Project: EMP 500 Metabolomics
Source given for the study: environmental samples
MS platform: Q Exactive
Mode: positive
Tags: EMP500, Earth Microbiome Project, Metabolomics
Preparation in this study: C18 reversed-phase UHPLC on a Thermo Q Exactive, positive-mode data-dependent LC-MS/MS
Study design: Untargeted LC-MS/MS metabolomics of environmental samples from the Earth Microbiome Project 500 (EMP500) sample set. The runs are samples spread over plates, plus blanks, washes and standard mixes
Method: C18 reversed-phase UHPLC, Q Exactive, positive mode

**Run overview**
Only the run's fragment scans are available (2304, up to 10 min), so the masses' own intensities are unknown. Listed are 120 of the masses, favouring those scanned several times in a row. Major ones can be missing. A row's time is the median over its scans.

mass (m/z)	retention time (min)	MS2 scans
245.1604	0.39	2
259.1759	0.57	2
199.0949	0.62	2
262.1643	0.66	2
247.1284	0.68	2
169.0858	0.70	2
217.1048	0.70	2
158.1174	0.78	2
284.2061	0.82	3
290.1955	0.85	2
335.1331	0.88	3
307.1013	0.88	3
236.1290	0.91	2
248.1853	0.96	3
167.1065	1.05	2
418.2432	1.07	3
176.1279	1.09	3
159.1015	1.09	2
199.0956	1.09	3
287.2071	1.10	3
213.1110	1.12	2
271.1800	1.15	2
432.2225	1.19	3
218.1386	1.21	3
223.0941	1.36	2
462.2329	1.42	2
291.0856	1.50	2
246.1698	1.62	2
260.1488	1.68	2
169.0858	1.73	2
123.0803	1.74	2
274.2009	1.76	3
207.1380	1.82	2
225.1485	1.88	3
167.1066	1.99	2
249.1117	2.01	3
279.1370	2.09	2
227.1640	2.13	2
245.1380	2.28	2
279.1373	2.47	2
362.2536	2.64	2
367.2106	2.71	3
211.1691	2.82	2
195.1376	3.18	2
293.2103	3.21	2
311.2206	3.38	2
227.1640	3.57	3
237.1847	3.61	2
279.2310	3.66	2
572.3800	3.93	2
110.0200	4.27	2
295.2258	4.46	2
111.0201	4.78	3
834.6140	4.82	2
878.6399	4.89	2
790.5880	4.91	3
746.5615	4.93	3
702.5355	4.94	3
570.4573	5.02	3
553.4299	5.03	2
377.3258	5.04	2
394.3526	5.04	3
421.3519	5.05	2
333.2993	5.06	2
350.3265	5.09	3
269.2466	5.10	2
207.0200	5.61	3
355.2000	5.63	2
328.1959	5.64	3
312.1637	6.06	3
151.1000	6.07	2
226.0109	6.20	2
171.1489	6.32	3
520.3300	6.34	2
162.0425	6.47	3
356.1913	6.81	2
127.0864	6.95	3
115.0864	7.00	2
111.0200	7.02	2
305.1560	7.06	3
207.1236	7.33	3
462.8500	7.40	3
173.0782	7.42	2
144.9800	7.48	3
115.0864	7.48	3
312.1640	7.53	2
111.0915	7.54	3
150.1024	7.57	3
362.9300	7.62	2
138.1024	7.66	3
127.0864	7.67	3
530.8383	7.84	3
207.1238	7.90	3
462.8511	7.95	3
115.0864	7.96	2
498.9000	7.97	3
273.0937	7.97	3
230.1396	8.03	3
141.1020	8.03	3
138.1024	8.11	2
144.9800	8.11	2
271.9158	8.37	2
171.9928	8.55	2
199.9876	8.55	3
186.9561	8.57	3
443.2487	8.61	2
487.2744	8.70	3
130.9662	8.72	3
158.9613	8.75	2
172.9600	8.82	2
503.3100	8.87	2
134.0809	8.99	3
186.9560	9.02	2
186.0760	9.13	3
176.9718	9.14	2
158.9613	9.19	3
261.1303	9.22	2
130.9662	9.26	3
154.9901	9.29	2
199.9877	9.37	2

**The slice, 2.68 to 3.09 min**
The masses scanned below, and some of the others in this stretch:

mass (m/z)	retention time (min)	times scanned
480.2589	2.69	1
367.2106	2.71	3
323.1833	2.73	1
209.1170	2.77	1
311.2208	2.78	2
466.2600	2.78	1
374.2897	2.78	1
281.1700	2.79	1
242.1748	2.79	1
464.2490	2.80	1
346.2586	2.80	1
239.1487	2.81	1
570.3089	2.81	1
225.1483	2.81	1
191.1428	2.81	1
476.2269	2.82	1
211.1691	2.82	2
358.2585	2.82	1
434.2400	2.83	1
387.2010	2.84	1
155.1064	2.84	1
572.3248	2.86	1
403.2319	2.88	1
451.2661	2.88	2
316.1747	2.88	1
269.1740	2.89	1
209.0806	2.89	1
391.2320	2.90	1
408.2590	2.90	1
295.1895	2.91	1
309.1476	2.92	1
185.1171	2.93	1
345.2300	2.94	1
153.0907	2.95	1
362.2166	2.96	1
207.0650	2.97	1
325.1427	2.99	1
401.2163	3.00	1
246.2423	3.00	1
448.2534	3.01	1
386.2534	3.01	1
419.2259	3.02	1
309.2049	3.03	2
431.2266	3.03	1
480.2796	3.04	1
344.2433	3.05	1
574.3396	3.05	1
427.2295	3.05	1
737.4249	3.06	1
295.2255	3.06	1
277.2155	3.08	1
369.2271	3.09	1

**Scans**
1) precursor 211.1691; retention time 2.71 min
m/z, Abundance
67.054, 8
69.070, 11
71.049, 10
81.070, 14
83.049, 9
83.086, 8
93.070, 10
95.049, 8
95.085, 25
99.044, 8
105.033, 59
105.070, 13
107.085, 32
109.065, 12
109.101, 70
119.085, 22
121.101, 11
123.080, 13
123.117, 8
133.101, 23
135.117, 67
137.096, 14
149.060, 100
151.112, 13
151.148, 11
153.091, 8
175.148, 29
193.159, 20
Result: Ion C13H23O2+, likely [M+H]+ of C13H22O2; structure open.
Peak assignments:
67.054 = C5H7+
69.070 = C5H9+
71.049 = C4H7O+
81.070 = C6H9+
83.049 = C5H7O+
83.086 = C6H11+
93.070 = C7H9+
95.049 = C6H7O+
95.085 = C7H11+
99.044 = C5H7O2+
105.070 = C8H9+
107.085 = C8H11+
109.065 = C7H9O+
109.101 = C8H13+
121.101 = C9H13+ (loss of C4H10O2)
123.080 = C8H11O+ (loss of C5H12O)
123.117 = C9H15+ (loss of C4H8O2)
133.101 = C10H13+
135.117 = C10H15+ (loss of C3H8O2)
137.096 = C9H13O+ (loss of C4H10O)
151.112 = C10H15O+ (loss of C3H8O)
151.148 = C11H19+ (loss of C2H4O2)
153.091 = C9H13O2+ (loss of C4H10)
175.148 = C13H19+ (loss of 2 H2O)
193.159 = C13H21O+ (loss of H2O)

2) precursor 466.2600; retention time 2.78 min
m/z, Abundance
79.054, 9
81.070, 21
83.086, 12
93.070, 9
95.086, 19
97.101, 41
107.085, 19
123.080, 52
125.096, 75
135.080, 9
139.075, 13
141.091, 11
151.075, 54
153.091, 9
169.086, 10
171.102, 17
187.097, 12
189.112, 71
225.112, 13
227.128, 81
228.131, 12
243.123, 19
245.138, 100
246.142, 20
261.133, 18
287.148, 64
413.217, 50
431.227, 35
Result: Small ions: 171.102 C9H15O3+, 135.080 C9H11O+, 125.096 C8H13O+, 123.080 C8H11O+, 107.085 C8H11+, 97.101 C7H13+, 95.086 C7H11+, 93.070 C7H9+, 83.086 C6H11+, 81.070 C6H9+, 79.054 C6H7+.

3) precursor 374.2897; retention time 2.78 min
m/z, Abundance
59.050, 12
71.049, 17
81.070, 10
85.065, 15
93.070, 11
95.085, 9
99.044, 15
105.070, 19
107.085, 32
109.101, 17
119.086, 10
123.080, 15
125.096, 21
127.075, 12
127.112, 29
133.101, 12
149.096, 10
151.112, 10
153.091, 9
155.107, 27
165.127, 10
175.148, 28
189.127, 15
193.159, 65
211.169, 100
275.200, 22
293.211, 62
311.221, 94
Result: Ion formula probably C20H40NO5+. This scan alone may not settle the call.
Peak assignments:
59.050 = C3H7O+
71.049 = C4H7O+
81.070 = C6H9+
85.065 = C5H9O+
93.070 = C7H9+
95.085 = C7H11+
99.044 = C5H7O2+
105.070 = C8H9+
107.085 = C8H11+
109.101 = C8H13+
119.086 = C9H11+
123.080 = C8H11O+
125.096 = C8H13O+
127.075 = C7H11O2+
127.112 = C8H15O+
133.101 = C10H13+
149.096 = C10H13O+
151.112 = C10H15O+
153.091 = C9H13O2+
155.107 = C9H15O2+
165.127 = C11H17O+
175.148 = C13H19+
189.127 = C13H17O+
193.159 = C13H21O+
211.169 = C13H23O2+
275.200 = C18H27O2+
293.211 = C18H29O3+
311.221 = C18H31O4+

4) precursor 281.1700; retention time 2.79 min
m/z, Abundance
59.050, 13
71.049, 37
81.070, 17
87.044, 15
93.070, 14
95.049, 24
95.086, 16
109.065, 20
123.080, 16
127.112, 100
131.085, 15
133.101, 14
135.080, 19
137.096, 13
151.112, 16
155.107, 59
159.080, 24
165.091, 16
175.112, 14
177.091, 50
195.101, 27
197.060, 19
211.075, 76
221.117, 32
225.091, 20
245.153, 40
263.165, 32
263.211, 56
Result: Small ions: 151.112 C10H15O+, 137.096 C9H13O+, 135.080 C9H11O+, 133.101 C10H13+, 131.085 C10H11+, 127.112 C8H15O+, 123.080 C8H11O+, 109.065 C7H9O+, 95.086 C7H11+, 93.070 C7H9+, 87.044 C4H7O2+, 81.070 C6H9+, 71.049 C4H7O+, 59.050 C3H7O+.

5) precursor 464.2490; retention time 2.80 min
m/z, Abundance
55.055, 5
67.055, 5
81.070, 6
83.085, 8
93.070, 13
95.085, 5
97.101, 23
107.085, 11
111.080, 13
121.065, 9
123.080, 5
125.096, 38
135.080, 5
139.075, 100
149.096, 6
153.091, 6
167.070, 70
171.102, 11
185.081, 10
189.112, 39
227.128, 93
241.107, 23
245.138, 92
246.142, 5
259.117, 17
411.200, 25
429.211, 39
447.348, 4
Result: Ion formula probably C21H38NO10+.
Peak assignments:
55.055 = C4H7+
67.055 = C5H7+
81.070 = C6H9+
83.085 = C6H11+
93.070 = C7H9+
95.085 = C7H11+
97.101 = C7H13+
107.085 = C8H11+
111.080 = C7H11O+
121.065 = C8H9O+
123.080 = C8H11O+
125.096 = C8H13O+
135.080 = C9H11O+
139.075 = C8H11O2+
149.096 = C10H13O+
153.091 = C9H13O2+
167.070 = C9H11O3+
171.102 = C9H15O3+
185.081 = C9H13O4+
189.112 = C9H17O4+
227.128 = C12H19O4+
241.107 = C12H17O5+
245.138 = C12H21O5+
259.117 = C12H19O6+
411.200 = C21H31O8+ (loss of 2 H2O + NH3)
429.211 = C21H33O9+ (loss of H2O + NH3)

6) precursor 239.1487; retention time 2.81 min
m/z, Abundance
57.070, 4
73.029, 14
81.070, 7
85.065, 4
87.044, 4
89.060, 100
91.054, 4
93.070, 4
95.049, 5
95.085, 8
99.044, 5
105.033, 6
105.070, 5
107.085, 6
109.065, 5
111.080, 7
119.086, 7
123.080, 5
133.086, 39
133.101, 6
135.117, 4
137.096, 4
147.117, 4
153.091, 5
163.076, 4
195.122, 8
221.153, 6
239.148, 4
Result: Likely pentaethylene glycol, OCCOCCOCCOCCOCCO (C10H22O6, [M+H]+).
Peak assignments:
73.029 = C3H5O2+
81.070 = C6H9+
87.044 = C4H7O2+
89.060 = C4H9O2+
93.070 = C7H9+
95.049 = C6H7O+
95.085 = C7H11+
99.044 = C5H7O2+
105.033 = C7H5O+
105.070 = C8H9+
107.085 = C8H11+
109.065 = C7H9O+
111.080 = C7H11O+
119.086 = C9H11+
123.080 = C8H11O+
133.086 = C6H13O3+
137.096 = C9H13O+
153.091 = C9H13O2+
195.122 = C8H19O5+ (loss of C2H4O)
239.148 = precursor
Chance of each structure for C10H22O6 [M+H]+:
pentaethylene glycol, OCCOCCOCCOCCOCCO, p=0.76
none of these, p=0.24

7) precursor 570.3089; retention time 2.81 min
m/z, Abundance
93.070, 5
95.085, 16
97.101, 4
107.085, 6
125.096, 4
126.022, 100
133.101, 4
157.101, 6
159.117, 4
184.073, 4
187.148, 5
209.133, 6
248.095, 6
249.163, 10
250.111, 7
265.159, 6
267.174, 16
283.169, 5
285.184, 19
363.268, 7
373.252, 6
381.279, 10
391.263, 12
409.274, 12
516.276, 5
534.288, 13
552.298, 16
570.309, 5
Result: Composition C29H48NO8S+; not identified further.
Peak assignments:
93.070 = C7H9+
95.085 = C7H11+
97.101 = C7H13+
107.085 = C8H11+
125.096 = C8H13O+
126.022 = C2H8NO3S+
133.101 = C10H13+
157.101 = C12H13+
159.117 = C12H15+
187.148 = C14H19+
209.133 = C16H17+
248.095 = C10H18NO4S+
249.163 = C19H21+
250.111 = C10H20NO4S+
265.159 = C19H21O+
267.174 = C19H23O+
283.169 = C19H23O2+
285.184 = C19H25O2+
363.268 = C26H35O+
373.252 = C27H33O+
381.279 = C26H37O2+
391.263 = C27H35O2+
409.274 = C27H37O3+
516.276 = C29H42NO5S+ (loss of 3 H2O)
534.288 = C29H44NO6S+ (loss of 2 H2O)
552.298 = C29H46NO7S+ (loss of H2O)
570.309 = precursor

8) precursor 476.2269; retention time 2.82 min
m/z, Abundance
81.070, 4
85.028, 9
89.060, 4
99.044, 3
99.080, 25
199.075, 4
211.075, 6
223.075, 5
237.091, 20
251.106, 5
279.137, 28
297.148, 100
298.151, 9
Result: Ion C25H34NO8+, likely [M+NH4]+ of C25H30O8; structure open.
Peak assignments:
85.028 = C4H5O2+
99.080 = C6H11O+
211.075 = C14H11O2+
223.075 = C15H11O2+
237.091 = C16H13O2+
251.106 = C17H15O2+
279.137 = C19H19O2+
297.148 = C19H21O3+
Chance of each structure for C25H30O8 [M+NH4]+:
O=C1CCCCc2ccc(O)c(c2)-c2cc(ccc2OC2OC(CO)C(O)C(O)C2O)CC1, p=0.14
O=C1CCCCc2ccc(OC3OC(CO)C(O)C(O)C3O)c(c2)Oc2ccc(cc2)CC1, p=0.11
none of these, p=0.75

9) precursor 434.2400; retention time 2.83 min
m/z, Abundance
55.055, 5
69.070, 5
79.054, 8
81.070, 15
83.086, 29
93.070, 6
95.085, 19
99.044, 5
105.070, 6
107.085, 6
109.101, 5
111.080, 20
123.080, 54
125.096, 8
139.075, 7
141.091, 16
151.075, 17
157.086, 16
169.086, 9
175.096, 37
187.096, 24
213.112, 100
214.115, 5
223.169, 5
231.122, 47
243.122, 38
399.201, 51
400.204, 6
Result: Ion C20H36NO9+, likely [M+NH4]+ of C20H32O9; structure open.
Peak assignments:
55.055 = C4H7+
69.070 = C5H9+
79.054 = C6H7+
81.070 = C6H9+
83.086 = C6H11+
93.070 = C7H9+
95.085 = C7H11+
99.044 = C5H7O2+
105.070 = C8H9+
107.085 = C8H11+
109.101 = C8H13+
111.080 = C7H11O+
123.080 = C8H11O+
125.096 = C8H13O+
139.075 = C8H11O2+
141.091 = C8H13O2+
151.075 = C9H11O2+
157.086 = C8H13O3+
169.086 = C9H13O3+
175.096 = C8H15O4+
187.096 = C9H15O4+
213.112 = C11H17O4+
223.169 = C14H23O2+
231.122 = C11H19O5+
243.122 = C12H19O5+
399.201 = C20H31O8+ (loss of H2O + NH3)

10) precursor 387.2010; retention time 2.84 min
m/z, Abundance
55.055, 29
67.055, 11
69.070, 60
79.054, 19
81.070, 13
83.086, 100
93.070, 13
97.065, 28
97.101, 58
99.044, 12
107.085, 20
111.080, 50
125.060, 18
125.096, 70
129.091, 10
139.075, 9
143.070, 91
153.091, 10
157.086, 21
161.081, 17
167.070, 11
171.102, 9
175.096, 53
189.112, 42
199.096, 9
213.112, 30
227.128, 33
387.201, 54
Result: Composition C19H31O8+; not identified further.
Peak assignments:
55.055 = C4H7+
67.055 = C5H7+
69.070 = C5H9+
79.054 = C6H7+
81.070 = C6H9+
83.086 = C6H11+
93.070 = C7H9+
97.065 = C6H9O+
97.101 = C7H13+
99.044 = C5H7O2+
107.085 = C8H11+
111.080 = C7H11O+
125.060 = C7H9O2+
125.096 = C8H13O+
129.091 = C7H13O2+
139.075 = C8H11O2+
143.070 = C7H11O3+
153.091 = C9H13O2+
157.086 = C8H13O3+
161.081 = C7H13O4+
167.070 = C9H11O3+
171.102 = C9H15O3+
175.096 = C8H15O4+
189.112 = C9H17O4+
199.096 = C10H15O4+
213.112 = C11H17O4+
227.128 = C12H19O4+
387.201 = precursor

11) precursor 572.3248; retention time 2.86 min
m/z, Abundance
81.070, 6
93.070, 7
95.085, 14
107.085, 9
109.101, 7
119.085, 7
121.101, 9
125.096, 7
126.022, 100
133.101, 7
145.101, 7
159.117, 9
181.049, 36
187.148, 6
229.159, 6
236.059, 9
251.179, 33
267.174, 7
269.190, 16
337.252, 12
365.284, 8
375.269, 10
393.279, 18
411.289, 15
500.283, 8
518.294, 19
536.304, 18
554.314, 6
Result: Composition C29H50NO8S+; not identified further. Likely class: Steroids and steroid derivatives.
Peak assignments:
81.070 = C6H9+
93.070 = C7H9+
95.085 = C7H11+
107.085 = C8H11+
109.101 = C8H13+
119.085 = C9H11+
121.101 = C9H13+
125.096 = C8H13O+
126.022 = C2H8NO3S+
133.101 = C10H13+
145.101 = C11H13+
159.117 = C12H15+
181.049 = C9H9O4+
187.148 = C14H19+
229.159 = C16H21O+
236.059 = C8H14NO5S+
251.179 = C19H23+
267.174 = C19H23O+
269.190 = C19H25O+
365.284 = C26H37O+
375.269 = C27H35O+
393.279 = C27H37O2+
411.289 = C27H39O3+
500.283 = C29H42NO4S+
518.294 = C29H44NO5S+ (loss of 3 H2O)
536.304 = C29H46NO6S+ (loss of 2 H2O)
554.314 = C29H48NO7S+ (loss of H2O)

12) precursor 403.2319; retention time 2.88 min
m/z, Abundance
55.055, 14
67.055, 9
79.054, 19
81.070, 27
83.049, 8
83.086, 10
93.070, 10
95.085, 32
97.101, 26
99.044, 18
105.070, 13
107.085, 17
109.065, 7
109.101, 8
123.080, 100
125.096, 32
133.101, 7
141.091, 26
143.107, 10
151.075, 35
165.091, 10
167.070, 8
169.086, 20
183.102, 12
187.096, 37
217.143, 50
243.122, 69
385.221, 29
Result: Formula only (level 4): C20H34O8, [M+H]+.
Peak assignments:
55.055 = C4H7+
67.055 = C5H7+
79.054 = C6H7+
81.070 = C6H9+
83.049 = C5H7O+
83.086 = C6H11+
93.070 = C7H9+
95.085 = C7H11+
97.101 = C7H13+
99.044 = C5H7O2+
105.070 = C8H9+
107.085 = C8H11+
109.065 = C7H9O+
109.101 = C8H13+
123.080 = C8H11O+
125.096 = C8H13O+
133.101 = C10H13+
141.091 = C8H13O2+
143.107 = C8H15O2+
151.075 = C9H11O2+
165.091 = C10H13O2+
167.070 = C9H11O3+
169.086 = C9H13O3+
183.102 = C10H15O3+
187.096 = C9H15O4+
217.143 = C11H21O4+
243.122 = C12H19O5+
385.221 = C20H33O7+ (loss of H2O)

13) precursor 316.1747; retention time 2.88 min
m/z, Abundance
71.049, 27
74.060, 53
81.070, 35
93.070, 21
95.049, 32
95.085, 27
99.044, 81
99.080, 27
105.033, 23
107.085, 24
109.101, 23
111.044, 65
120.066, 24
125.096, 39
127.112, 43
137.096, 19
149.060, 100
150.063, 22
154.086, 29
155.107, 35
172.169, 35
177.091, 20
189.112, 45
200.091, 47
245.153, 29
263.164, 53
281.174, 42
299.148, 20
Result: Ion C15H26NO6+, likely [M+H]+ of C15H25NO6; structure open.
Peak assignments:
71.049 = C4H7O+
74.060 = C3H8NO+
81.070 = C6H9+
93.070 = C7H9+
95.049 = C6H7O+
95.085 = C7H11+
99.044 = C5H7O2+
99.080 = C6H11O+
105.033 = C7H5O+
107.085 = C8H11+
109.101 = C8H13+
111.044 = C6H7O2+
120.066 = C4H10NO3+
125.096 = C8H13O+
127.112 = C8H15O+
137.096 = C9H13O+
149.060 = C9H9O2+
154.086 = C8H12NO2+
155.107 = C9H15O2+
172.169 = C10H22NO+
189.112 = C9H17O4+
200.091 = C9H14NO4+
299.148 = C15H23O6+ (loss of NH3)

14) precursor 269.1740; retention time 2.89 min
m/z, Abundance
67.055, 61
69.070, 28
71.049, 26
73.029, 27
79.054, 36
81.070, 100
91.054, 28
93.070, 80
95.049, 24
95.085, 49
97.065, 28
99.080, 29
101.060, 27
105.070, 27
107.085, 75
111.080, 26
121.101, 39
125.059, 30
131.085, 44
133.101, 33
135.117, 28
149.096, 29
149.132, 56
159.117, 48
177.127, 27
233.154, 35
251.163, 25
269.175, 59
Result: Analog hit: FA 18:2;O3 | [M+H-H2O]+ | delta -42.0470 | -C3H6. (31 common, 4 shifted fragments) That gives C15H25O4+. The link is tentative.
Peak assignments:
67.055 = C5H7+
69.070 = C5H9+
79.054 = C6H7+
81.070 = C6H9+
91.054 = C7H7+
93.070 = C7H9+
95.049 = C6H7O+
95.085 = C7H11+
97.065 = C6H9O+
105.070 = C8H9+
107.085 = C8H11+
111.080 = C7H11O+
121.101 = C9H13+
131.085 = C10H11+
133.101 = C10H13+
135.117 = C10H15+
149.096 = C10H13O+
149.132 = C11H17+
159.117 = C12H15+
177.127 = C12H17O+ (loss of C3H8O3)
233.154 = C15H21O2+ (loss of 2 H2O)
251.163 = C15H23O3+ (loss of H2O)
269.175 = precursor

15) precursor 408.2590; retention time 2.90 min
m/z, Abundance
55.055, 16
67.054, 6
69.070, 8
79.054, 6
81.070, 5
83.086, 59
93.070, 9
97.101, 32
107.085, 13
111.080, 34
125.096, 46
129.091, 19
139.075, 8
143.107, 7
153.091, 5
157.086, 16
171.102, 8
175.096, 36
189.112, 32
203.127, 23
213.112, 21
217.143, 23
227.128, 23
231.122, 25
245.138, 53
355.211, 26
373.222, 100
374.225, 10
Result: Ion C19H38NO8+, likely [M+NH4]+ of C19H34O8; structure open.
Peak assignments:
55.055 = C4H7+
67.054 = C5H7+
69.070 = C5H9+
79.054 = C6H7+
81.070 = C6H9+
83.086 = C6H11+
93.070 = C7H9+
97.101 = C7H13+
107.085 = C8H11+
111.080 = C7H11O+
125.096 = C8H13O+
129.091 = C7H13O2+
139.075 = C8H11O2+
143.107 = C8H15O2+
153.091 = C9H13O2+
157.086 = C8H13O3+
171.102 = C9H15O3+
175.096 = C8H15O4+
189.112 = C9H17O4+
203.127 = C10H19O4+
213.112 = C11H17O4+
217.143 = C11H21O4+
231.122 = C11H19O5+
245.138 = C12H21O5+
355.211 = C19H31O6+ (loss of 2 H2O + NH3)
373.222 = C19H33O7+ (loss of H2O + NH3)

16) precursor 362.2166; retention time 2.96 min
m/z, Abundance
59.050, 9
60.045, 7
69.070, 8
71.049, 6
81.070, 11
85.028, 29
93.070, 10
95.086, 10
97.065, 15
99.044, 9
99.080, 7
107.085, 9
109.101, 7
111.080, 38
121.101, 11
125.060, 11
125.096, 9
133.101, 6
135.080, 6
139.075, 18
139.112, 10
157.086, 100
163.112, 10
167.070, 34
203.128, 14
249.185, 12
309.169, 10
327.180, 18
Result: Ion C17H32NO7+, likely [M+NH4]+ of C17H28O7; structure open.
Peak assignments:
59.050 = C3H7O+
69.070 = C5H9+
71.049 = C4H7O+
81.070 = C6H9+
85.028 = C4H5O2+
93.070 = C7H9+
95.086 = C7H11+
97.065 = C6H9O+
99.044 = C5H7O2+
99.080 = C6H11O+
107.085 = C8H11+
109.101 = C8H13+
111.080 = C7H11O+
121.101 = C9H13+
125.060 = C7H9O2+
125.096 = C8H13O+
133.101 = C10H13+
135.080 = C9H11O+
139.075 = C8H11O2+
139.112 = C9H15O+
157.086 = C8H13O3+
163.112 = C11H15O+
167.070 = C9H11O3+
203.128 = C10H19O4+
249.185 = C16H25O2+
309.169 = C17H25O5+ (loss of 2 H2O + NH3)
327.180 = C17H27O6+ (loss of H2O + NH3)
Chance of each structure for C17H28O7 [M+NH4]+:
Monic acid A, CC(=CC(=O)O)CC1OCC(CC2OC2C(C)C(C)O)C(O)C1O, p=0.28
none of these, p=0.72

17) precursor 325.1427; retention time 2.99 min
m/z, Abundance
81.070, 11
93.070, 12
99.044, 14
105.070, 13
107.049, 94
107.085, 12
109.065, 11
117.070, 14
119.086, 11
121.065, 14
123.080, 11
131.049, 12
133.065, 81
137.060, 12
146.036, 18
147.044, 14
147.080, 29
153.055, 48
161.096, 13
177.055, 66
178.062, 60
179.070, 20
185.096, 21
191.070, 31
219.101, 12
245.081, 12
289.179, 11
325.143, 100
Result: Composition C20H21O4+; not identified further.
Peak assignments:
81.070 = C6H9+
93.070 = C7H9+
99.044 = C5H7O2+
105.070 = C8H9+
107.049 = C7H7O+
107.085 = C8H11+
109.065 = C7H9O+
117.070 = C9H9+
119.086 = C9H11+
121.065 = C8H9O+
123.080 = C8H11O+
131.049 = C9H7O+
133.065 = C9H9O+
137.060 = C8H9O2+
146.036 = C9H6O2+•
147.044 = C9H7O2+
147.080 = C10H11O+
153.055 = C8H9O3+
161.096 = C11H13O+
177.055 = C10H9O3+
178.062 = C10H10O3+•
179.070 = C10H11O3+
185.096 = C13H13O+
191.070 = C11H11O3+
219.101 = C13H15O3+
245.081 = C14H13O4+ (loss of C6H8)
325.143 = precursor

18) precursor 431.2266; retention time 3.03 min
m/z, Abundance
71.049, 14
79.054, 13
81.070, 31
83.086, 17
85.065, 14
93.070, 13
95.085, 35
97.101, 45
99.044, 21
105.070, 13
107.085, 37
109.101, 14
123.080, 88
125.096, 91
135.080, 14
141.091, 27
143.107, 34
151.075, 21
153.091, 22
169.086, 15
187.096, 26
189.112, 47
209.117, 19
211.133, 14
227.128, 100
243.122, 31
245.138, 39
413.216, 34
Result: Composition C21H35O9+; not identified further.
Peak assignments:
71.049 = C4H7O+
79.054 = C6H7+
81.070 = C6H9+
83.086 = C6H11+
85.065 = C5H9O+
93.070 = C7H9+
95.085 = C7H11+
97.101 = C7H13+
99.044 = C5H7O2+
105.070 = C8H9+
107.085 = C8H11+
109.101 = C8H13+
123.080 = C8H11O+
125.096 = C8H13O+
135.080 = C9H11O+
141.091 = C8H13O2+
143.107 = C8H15O2+
151.075 = C9H11O2+
153.091 = C9H13O2+
169.086 = C9H13O3+
187.096 = C9H15O4+
189.112 = C9H17O4+
209.117 = C12H17O3+
211.133 = C12H19O3+
227.128 = C12H19O4+
243.122 = C12H19O5+
245.138 = C12H21O5+
413.216 = C21H33O8+ (loss of H2O)

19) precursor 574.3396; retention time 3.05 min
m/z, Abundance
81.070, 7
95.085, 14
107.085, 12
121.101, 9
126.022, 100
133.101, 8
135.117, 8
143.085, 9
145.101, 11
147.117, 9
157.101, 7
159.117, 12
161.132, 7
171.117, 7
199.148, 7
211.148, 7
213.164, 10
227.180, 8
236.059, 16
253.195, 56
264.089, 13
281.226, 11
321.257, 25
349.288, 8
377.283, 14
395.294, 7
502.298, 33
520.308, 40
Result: C29H51NO8S, [M+H]+: CC(CCC(O)C(C)C(=O)NCCS(=O)(=O)O)C1CCC2C3C(O)CC4CC(O)CCC4(C)C3CC(O)C12C or an isomer (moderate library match).
Peak assignments:
126.022 = C2H8NO3S+
145.101 = C11H13+
147.117 = C11H15+
159.117 = C12H15+
161.132 = C12H17+
171.117 = C13H15+
199.148 = C15H19+
211.148 = C16H19+
213.164 = C16H21+
227.180 = C17H23+
236.059 = C8H14NO5S+
253.195 = C19H25+
264.089 = C10H18NO5S+
281.226 = C21H29+
349.288 = C26H37+
377.283 = C27H37O+
395.294 = C27H39O2+
502.298 = C29H44NO4S+
520.308 = C29H46NO5S+ (loss of 3 H2O)

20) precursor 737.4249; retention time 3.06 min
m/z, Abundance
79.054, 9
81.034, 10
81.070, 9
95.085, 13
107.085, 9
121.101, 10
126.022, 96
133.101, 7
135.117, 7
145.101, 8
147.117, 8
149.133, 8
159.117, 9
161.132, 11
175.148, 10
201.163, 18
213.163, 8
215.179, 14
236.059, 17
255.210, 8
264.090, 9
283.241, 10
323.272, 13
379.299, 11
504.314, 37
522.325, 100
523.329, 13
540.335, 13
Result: Small ions: 161.132 C12H17+, 159.117 C12H15+, 149.133 C11H17+, 147.117 C11H15+, 145.101 C11H13+, 135.117 C10H15+, 133.101 C10H13+, 121.101 C9H13+, 107.085 C8H11+, 95.085 C7H11+, 81.070 C6H9+, 81.034 C5H5O+, 79.054 C6H7+.

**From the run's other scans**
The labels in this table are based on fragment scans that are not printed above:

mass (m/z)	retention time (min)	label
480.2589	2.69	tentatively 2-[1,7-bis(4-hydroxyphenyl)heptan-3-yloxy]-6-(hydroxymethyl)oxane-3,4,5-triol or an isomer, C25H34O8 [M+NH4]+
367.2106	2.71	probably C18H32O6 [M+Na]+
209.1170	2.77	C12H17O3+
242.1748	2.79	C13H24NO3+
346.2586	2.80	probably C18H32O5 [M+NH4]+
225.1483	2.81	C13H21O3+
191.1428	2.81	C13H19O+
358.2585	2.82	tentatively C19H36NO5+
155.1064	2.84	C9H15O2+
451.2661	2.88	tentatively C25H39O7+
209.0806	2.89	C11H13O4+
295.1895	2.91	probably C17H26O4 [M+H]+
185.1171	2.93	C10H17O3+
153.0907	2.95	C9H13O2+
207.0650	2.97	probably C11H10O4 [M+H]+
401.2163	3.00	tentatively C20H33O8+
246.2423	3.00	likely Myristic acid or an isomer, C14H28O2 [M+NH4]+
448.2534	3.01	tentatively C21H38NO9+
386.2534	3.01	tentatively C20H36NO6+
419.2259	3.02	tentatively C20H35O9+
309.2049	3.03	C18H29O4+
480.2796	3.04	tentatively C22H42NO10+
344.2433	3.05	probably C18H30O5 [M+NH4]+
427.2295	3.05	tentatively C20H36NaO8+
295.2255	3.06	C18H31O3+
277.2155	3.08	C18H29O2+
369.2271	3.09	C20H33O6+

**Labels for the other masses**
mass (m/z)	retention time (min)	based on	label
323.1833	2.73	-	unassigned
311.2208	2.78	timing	probably [M+H-H2O]+ of the molecule that gives 346.2586 (C18H32O5)
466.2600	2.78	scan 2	unassigned
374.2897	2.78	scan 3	tentatively C20H40NO5+
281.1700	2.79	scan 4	unassigned
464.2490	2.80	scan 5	tentatively C21H38NO10+
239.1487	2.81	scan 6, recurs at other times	likely pentaethylene glycol, C10H22O6 [M+H]+, usually a lab contaminant (perhaps background, or a peak's tail)
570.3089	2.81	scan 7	C29H48NO8S+
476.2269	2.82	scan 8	probably C25H30O8 [M+NH4]+
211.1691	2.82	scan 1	probably C13H22O2 [M+H]+
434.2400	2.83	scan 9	probably C20H32O9 [M+NH4]+
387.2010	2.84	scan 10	C19H31O8+
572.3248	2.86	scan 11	C29H50NO8S+
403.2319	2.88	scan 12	probably C20H34O8 [M+H]+
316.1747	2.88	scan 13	probably C15H25NO6 [M+H]+
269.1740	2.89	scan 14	C15H25O4+
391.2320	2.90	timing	probably [M+H]+ of the molecule that gives 408.2590 (C19H34O8)
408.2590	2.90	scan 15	probably C19H34O8 [M+NH4]+
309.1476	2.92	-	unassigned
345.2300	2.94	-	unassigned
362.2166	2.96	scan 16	probably C17H28O7 [M+NH4]+
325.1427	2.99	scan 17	C20H21O4+
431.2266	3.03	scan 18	C21H35O9+
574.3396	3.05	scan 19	tentatively CC(CCC(O)C(C)C(=O)NCCS(=O)(=O)O)C1CCC2C3C(O)CC4CC(O)CCC4(C)C3CC(O)C12C or an isomer, C29H51NO8S [M+H]+
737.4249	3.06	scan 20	unassigned

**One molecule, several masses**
- At 2.80 min, 2 masses probably come from one molecule, C18H32O5: 346.2586 [M+NH4]+ and 311.2208 [M+H-H2O]+.
- At 2.90 min, 2 masses probably come from one molecule, C19H34O8: 408.2590 [M+NH4]+ and 391.2320 [M+H]+.